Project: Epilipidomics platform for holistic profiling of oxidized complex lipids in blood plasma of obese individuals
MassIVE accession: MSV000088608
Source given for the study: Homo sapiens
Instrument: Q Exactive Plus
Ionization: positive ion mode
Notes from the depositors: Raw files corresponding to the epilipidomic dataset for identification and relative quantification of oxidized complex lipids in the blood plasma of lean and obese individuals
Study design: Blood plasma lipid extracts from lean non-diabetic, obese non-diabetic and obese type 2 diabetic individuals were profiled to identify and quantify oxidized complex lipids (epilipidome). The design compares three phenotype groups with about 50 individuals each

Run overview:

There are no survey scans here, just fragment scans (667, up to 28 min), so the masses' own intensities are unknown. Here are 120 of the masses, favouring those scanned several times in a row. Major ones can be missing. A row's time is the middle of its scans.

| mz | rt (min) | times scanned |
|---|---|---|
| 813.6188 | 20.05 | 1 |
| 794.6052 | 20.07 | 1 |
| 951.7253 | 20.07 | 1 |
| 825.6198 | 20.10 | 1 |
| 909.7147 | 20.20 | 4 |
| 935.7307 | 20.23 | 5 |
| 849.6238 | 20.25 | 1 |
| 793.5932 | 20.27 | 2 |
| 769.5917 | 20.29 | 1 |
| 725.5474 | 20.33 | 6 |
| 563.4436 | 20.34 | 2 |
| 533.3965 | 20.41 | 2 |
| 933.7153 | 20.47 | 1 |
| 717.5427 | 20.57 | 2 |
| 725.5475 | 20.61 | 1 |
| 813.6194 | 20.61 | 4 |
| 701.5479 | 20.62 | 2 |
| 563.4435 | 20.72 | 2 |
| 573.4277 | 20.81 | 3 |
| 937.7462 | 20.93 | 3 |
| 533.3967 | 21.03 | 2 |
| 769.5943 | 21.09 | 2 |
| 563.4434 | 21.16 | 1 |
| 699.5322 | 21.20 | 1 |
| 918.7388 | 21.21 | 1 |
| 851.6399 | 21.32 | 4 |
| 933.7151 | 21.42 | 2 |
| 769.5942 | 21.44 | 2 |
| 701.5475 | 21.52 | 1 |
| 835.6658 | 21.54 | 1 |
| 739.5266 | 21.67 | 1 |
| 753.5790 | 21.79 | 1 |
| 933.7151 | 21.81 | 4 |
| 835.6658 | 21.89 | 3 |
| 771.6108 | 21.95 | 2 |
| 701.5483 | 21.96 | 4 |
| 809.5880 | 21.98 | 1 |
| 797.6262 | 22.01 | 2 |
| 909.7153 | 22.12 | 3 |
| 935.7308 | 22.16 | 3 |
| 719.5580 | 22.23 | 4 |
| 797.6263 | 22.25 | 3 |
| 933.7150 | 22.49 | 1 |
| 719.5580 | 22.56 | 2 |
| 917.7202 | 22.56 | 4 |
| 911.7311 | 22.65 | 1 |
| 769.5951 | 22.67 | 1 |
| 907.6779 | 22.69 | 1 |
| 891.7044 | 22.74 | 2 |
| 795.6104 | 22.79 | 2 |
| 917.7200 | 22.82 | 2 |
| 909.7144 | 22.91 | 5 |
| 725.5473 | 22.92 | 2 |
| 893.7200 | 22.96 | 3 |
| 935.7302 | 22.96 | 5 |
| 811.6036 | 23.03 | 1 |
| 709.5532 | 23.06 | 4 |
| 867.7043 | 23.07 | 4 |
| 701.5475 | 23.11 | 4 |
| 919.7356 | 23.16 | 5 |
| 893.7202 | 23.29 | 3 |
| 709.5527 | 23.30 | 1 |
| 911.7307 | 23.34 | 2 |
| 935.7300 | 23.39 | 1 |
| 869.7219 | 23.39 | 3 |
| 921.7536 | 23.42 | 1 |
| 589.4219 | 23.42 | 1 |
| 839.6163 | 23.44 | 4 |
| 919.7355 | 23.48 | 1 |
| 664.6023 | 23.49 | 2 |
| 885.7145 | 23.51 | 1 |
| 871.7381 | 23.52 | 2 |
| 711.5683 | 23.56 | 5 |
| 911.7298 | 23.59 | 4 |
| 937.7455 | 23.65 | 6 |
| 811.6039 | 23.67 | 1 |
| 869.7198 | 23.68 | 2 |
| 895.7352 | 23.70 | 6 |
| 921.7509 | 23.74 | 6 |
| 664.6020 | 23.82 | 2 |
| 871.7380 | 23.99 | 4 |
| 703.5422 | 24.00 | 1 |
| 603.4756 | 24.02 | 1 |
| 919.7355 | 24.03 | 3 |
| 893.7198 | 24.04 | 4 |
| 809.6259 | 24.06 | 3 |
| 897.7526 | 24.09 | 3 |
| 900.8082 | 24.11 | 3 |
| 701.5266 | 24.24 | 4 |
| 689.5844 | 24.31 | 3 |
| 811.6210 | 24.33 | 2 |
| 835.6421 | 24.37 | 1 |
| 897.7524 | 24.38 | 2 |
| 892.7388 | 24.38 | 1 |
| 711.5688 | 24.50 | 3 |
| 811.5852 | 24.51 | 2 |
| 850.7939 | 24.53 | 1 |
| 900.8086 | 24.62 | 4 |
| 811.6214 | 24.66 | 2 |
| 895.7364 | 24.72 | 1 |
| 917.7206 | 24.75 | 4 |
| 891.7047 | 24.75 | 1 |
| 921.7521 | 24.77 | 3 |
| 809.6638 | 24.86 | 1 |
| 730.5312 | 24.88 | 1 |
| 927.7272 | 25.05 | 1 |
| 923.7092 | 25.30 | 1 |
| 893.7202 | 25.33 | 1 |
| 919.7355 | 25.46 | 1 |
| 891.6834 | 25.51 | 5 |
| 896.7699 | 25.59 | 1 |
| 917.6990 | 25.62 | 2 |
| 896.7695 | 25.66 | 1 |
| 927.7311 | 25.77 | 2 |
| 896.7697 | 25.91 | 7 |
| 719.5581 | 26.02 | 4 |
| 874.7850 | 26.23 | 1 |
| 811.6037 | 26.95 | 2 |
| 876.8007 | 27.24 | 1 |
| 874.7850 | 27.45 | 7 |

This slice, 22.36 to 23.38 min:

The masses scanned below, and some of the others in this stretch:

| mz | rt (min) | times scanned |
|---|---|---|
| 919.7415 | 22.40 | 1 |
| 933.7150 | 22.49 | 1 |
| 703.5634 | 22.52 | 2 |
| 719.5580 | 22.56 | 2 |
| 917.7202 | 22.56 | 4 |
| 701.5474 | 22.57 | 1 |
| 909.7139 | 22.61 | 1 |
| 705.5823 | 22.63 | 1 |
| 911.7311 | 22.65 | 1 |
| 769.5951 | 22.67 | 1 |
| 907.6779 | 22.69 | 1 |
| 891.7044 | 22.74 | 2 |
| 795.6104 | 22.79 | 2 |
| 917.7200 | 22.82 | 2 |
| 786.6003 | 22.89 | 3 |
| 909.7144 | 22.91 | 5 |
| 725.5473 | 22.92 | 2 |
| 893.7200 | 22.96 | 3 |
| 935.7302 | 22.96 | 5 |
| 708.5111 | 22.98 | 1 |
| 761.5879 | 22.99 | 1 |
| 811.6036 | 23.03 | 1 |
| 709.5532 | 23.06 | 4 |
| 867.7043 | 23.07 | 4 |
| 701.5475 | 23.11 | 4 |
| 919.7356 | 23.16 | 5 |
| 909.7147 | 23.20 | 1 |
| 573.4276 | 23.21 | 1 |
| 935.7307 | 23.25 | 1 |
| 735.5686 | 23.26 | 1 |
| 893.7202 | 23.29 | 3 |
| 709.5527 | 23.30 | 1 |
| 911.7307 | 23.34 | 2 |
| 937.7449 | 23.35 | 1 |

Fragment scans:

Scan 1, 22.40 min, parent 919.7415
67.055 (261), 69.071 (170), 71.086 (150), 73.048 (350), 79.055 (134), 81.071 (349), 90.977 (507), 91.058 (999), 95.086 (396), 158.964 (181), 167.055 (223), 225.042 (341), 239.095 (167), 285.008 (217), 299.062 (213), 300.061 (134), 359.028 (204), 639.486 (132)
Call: Small ions: 95.086 C7H11+, 81.071 C6H9+, 71.086 C5H11+, 69.071 C5H9+, 67.055 C5H7+. No formula scored well. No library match.

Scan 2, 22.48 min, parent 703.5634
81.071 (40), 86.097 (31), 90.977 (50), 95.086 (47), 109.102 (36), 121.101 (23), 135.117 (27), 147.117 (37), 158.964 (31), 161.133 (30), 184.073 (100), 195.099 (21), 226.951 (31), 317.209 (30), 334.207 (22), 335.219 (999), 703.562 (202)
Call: Fragment formulas: 95.086 C7H11+, 81.071 C6H9+. Best ion formula, uncertain: C45H76NaO4+.

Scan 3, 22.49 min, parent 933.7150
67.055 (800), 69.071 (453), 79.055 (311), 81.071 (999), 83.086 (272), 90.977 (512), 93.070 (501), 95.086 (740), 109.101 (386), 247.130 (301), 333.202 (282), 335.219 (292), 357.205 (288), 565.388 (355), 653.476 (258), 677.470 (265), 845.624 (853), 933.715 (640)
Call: Best ion formula, uncertain: C57H98NaO8+.

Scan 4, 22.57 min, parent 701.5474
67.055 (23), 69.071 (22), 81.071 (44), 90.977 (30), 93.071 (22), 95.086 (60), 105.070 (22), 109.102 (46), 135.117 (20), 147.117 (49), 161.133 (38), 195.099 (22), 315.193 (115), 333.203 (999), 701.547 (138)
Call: Fragment formulas: 109.102 C8H13+, 95.086 C7H11+, 81.071 C6H9+. Best ion formula, uncertain: C45H74NaO4+.

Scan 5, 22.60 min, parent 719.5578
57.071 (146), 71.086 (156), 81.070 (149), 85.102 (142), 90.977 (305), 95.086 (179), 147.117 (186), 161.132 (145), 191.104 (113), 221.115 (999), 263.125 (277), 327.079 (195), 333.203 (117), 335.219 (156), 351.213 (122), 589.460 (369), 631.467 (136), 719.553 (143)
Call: Small ions: 95.086 C7H11+, 85.102 C6H13+, 81.070 C6H9+, 71.086 C5H11+. No formula scored well. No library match.

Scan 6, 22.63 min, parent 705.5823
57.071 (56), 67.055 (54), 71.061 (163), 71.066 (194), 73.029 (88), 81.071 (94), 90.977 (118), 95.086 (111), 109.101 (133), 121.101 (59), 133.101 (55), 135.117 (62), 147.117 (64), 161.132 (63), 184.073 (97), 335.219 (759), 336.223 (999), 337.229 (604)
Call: Small ions: 109.101 C8H13+, 95.086 C7H11+, 81.071 C6H9+, 73.029 C3H5O2+, 67.055 C5H7+. No formula scored well. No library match.

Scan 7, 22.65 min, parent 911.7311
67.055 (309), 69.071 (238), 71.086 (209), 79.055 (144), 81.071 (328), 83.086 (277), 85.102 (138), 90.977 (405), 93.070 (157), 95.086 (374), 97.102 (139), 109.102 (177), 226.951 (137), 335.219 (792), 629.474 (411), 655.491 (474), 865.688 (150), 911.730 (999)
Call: Small ions: 95.086 C7H11+, 83.086 C6H11+, 81.071 C6H9+, 69.071 C5H9+, 67.055 C5H7+. No formula scored well. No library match.

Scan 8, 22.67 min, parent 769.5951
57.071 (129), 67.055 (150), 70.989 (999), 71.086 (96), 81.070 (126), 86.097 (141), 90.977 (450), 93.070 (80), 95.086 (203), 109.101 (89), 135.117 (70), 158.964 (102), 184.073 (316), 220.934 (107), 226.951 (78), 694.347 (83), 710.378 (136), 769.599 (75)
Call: Small ions: 95.086 C7H11+, 86.097 C5H12N+, 81.070 C6H9+, 71.086 C5H11+, 57.071 C4H9+. No formula scored well. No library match.

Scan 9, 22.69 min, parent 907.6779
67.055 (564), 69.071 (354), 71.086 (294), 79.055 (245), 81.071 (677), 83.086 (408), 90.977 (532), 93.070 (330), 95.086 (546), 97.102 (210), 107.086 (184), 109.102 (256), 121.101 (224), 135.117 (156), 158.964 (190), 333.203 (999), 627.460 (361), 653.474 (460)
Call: Small ions: 95.086 C7H11+, 83.086 C6H11+, 81.071 C6H9+, 69.071 C5H9+, 67.055 C5H7+. No formula scored well. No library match.

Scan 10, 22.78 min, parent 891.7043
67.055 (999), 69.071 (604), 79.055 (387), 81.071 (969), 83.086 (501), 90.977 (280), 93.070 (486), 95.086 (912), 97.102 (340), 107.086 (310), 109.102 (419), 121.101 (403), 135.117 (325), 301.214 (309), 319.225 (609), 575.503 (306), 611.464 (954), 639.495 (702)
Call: Small ions: 95.086 C7H11+, 83.086 C6H11+, 81.071 C6H9+, 69.071 C5H9+, 67.055 C5H7+. No formula scored well. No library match.

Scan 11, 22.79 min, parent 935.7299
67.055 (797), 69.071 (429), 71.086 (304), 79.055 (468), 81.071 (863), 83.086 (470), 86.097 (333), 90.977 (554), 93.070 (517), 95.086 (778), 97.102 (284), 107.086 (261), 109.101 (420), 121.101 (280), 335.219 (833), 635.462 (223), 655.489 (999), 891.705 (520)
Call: Small ions: 95.086 C7H11+, 93.070 C7H9+, 83.086 C6H11+, 81.071 C6H9+, 67.055 C5H7+. No formula scored well. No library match.

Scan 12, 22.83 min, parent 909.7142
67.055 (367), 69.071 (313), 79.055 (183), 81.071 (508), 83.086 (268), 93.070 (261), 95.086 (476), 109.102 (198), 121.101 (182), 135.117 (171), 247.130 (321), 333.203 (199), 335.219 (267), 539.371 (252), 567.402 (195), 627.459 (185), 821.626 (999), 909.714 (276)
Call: Fragment formulas: 95.086 C7H11+, 81.071 C6H9+, 69.071 C5H9+, 67.055 C5H7+. Best ion formula, uncertain: C55H98NaO8+. Estimated probability 0.80.

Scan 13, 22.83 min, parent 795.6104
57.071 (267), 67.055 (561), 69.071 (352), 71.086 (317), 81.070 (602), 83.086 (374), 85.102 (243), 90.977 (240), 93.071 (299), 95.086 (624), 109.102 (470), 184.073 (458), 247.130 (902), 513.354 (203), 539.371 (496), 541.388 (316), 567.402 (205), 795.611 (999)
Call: Small ions: 109.102 C8H13+, 95.086 C7H11+, 83.086 C6H11+, 81.070 C6H9+, 67.055 C5H7+. No formula scored well. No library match.

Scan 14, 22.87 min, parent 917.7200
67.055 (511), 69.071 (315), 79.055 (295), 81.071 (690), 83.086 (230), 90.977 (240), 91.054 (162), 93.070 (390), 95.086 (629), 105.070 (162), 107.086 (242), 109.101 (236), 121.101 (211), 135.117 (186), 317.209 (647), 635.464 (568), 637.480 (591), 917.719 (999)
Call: Peaks explained: 95.086 C7H11+, 81.071 C6H9+, 67.055 C5H7+. Best ion formula, uncertain: C57H98NaO7+.

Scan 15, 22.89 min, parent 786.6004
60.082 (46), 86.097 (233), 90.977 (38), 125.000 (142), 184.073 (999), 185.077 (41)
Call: Assigned product ions: 86.097 C5H12N+, 60.082 C3H10N+. Level 3: PC 36:2 | C44H84NO8P | [M+H]+.

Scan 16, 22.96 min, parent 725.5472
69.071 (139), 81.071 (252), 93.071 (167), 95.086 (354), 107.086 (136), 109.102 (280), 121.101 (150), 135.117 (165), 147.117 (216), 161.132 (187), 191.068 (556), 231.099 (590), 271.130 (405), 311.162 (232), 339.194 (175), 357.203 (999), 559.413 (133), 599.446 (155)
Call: Small ions: 109.102 C8H13+, 95.086 C7H11+, 93.071 C7H9+, 81.071 C6H9+, 69.071 C5H9+. No formula scored well. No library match.

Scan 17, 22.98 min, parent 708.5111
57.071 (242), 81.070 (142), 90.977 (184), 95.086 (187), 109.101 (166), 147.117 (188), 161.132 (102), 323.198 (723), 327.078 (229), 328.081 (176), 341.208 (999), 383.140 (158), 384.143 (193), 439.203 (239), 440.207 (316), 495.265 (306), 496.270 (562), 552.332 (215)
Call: Small ions: 109.101 C8H13+, 95.086 C7H11+, 81.070 C6H9+. No formula scored well. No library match.

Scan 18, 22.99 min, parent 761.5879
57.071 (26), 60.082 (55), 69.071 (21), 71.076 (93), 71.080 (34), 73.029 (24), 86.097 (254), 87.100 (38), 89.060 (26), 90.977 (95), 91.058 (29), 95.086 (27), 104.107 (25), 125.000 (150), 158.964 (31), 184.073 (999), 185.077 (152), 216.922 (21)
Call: Best ion formula, uncertain: C42H83NO8P+. What was isolated is the M+1 isotope of that ion. Estimated probability 0.79.

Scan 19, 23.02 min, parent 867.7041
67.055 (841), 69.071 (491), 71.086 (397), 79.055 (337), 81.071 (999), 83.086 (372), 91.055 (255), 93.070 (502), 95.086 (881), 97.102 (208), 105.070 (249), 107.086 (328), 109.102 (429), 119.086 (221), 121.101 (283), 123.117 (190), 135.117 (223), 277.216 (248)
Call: Peaks explained: 95.086 C7H11+, 81.071 C6H9+, 67.055 C5H7+. Best ion formula, uncertain: C53H96NaO7+.

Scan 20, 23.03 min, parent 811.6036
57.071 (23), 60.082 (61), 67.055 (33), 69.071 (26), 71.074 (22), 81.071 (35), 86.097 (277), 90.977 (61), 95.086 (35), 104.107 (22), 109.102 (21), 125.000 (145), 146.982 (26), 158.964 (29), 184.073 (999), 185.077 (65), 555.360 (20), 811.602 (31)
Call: Probably PC 38:4, C46H84NO8P, as [M+H]+. What was isolated is the M+1 isotope of that ion. Estimated probability 0.77.

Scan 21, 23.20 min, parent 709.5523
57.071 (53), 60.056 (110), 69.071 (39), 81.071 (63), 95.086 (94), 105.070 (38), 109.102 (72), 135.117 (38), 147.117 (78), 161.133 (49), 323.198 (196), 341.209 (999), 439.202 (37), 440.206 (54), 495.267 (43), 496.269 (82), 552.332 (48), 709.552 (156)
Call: Small ions: 109.102 C8H13+, 95.086 C7H11+, 81.071 C6H9+. No formula scored well. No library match.

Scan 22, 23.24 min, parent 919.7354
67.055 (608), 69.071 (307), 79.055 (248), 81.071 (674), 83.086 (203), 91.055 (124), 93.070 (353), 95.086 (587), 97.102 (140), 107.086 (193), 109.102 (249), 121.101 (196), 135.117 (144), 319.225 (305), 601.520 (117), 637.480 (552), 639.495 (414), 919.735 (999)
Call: Peaks explained: 95.086 C7H11+, 81.071 C6H9+, 67.055 C5H7+. C57H100NaO7+; most likely C57H100O7 as [M+Na]+. No structure assigned. Estimated probability 0.75.

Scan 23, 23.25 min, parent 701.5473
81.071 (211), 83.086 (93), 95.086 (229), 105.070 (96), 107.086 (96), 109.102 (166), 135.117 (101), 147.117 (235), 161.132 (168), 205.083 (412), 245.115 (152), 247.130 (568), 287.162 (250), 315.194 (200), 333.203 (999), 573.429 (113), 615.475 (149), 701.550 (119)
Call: Best ion formula, uncertain: C45H74NaO4+. This ion alone may not settle the call.

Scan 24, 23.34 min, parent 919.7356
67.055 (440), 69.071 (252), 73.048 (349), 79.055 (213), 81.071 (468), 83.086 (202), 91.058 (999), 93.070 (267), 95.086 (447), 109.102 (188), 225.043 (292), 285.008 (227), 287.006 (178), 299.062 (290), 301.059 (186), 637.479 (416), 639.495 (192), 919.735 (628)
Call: Best ion formula, uncertain: C57H100NaO7+. This ion alone may not settle the call. Estimated probability 0.75.

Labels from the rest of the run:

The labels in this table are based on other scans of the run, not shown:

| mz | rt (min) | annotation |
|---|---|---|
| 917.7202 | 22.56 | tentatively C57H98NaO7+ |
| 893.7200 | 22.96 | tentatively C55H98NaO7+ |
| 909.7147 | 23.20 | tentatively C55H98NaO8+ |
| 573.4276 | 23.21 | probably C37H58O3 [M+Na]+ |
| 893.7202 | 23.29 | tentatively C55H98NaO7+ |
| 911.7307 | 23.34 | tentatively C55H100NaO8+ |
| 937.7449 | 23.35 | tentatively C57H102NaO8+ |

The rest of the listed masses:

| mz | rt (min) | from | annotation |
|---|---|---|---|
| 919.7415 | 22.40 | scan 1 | unknown |
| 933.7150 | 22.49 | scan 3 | tentatively C57H98NaO8+ |
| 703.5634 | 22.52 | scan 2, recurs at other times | tentatively C45H76NaO4+ (perhaps background, or a peak's tail) |
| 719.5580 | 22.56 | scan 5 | unknown |
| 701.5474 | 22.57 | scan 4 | tentatively C45H74NaO4+ |
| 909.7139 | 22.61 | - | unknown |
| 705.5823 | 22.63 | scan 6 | unknown |
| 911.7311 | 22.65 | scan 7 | unknown |
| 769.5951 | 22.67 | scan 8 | unknown |
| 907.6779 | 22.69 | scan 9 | unknown |
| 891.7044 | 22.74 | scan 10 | unknown |
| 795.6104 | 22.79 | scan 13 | unknown |
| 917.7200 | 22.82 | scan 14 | tentatively C57H98NaO7+ |
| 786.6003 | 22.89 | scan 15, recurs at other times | PC 36:2, C44H84NO8P [M+H]+ (perhaps background, or a peak's tail) |
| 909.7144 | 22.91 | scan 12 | tentatively C55H98NaO8+ |
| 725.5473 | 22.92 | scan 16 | unknown |
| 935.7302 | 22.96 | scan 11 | unknown |
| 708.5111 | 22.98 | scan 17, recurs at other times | unknown (perhaps background, or a peak's tail) |
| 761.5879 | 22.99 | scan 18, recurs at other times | perhaps an isotope peak of C42H83NO8P+ (perhaps background, or a peak's tail) |
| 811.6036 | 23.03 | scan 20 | perhaps an isotope peak of C46H85NO8P+ |
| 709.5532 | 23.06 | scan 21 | unknown |
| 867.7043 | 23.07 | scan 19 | tentatively C53H96NaO7+ |
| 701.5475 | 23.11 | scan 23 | tentatively C45H74NaO4+ |
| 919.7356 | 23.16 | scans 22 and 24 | probably C57H100O7 [M+Na]+ |
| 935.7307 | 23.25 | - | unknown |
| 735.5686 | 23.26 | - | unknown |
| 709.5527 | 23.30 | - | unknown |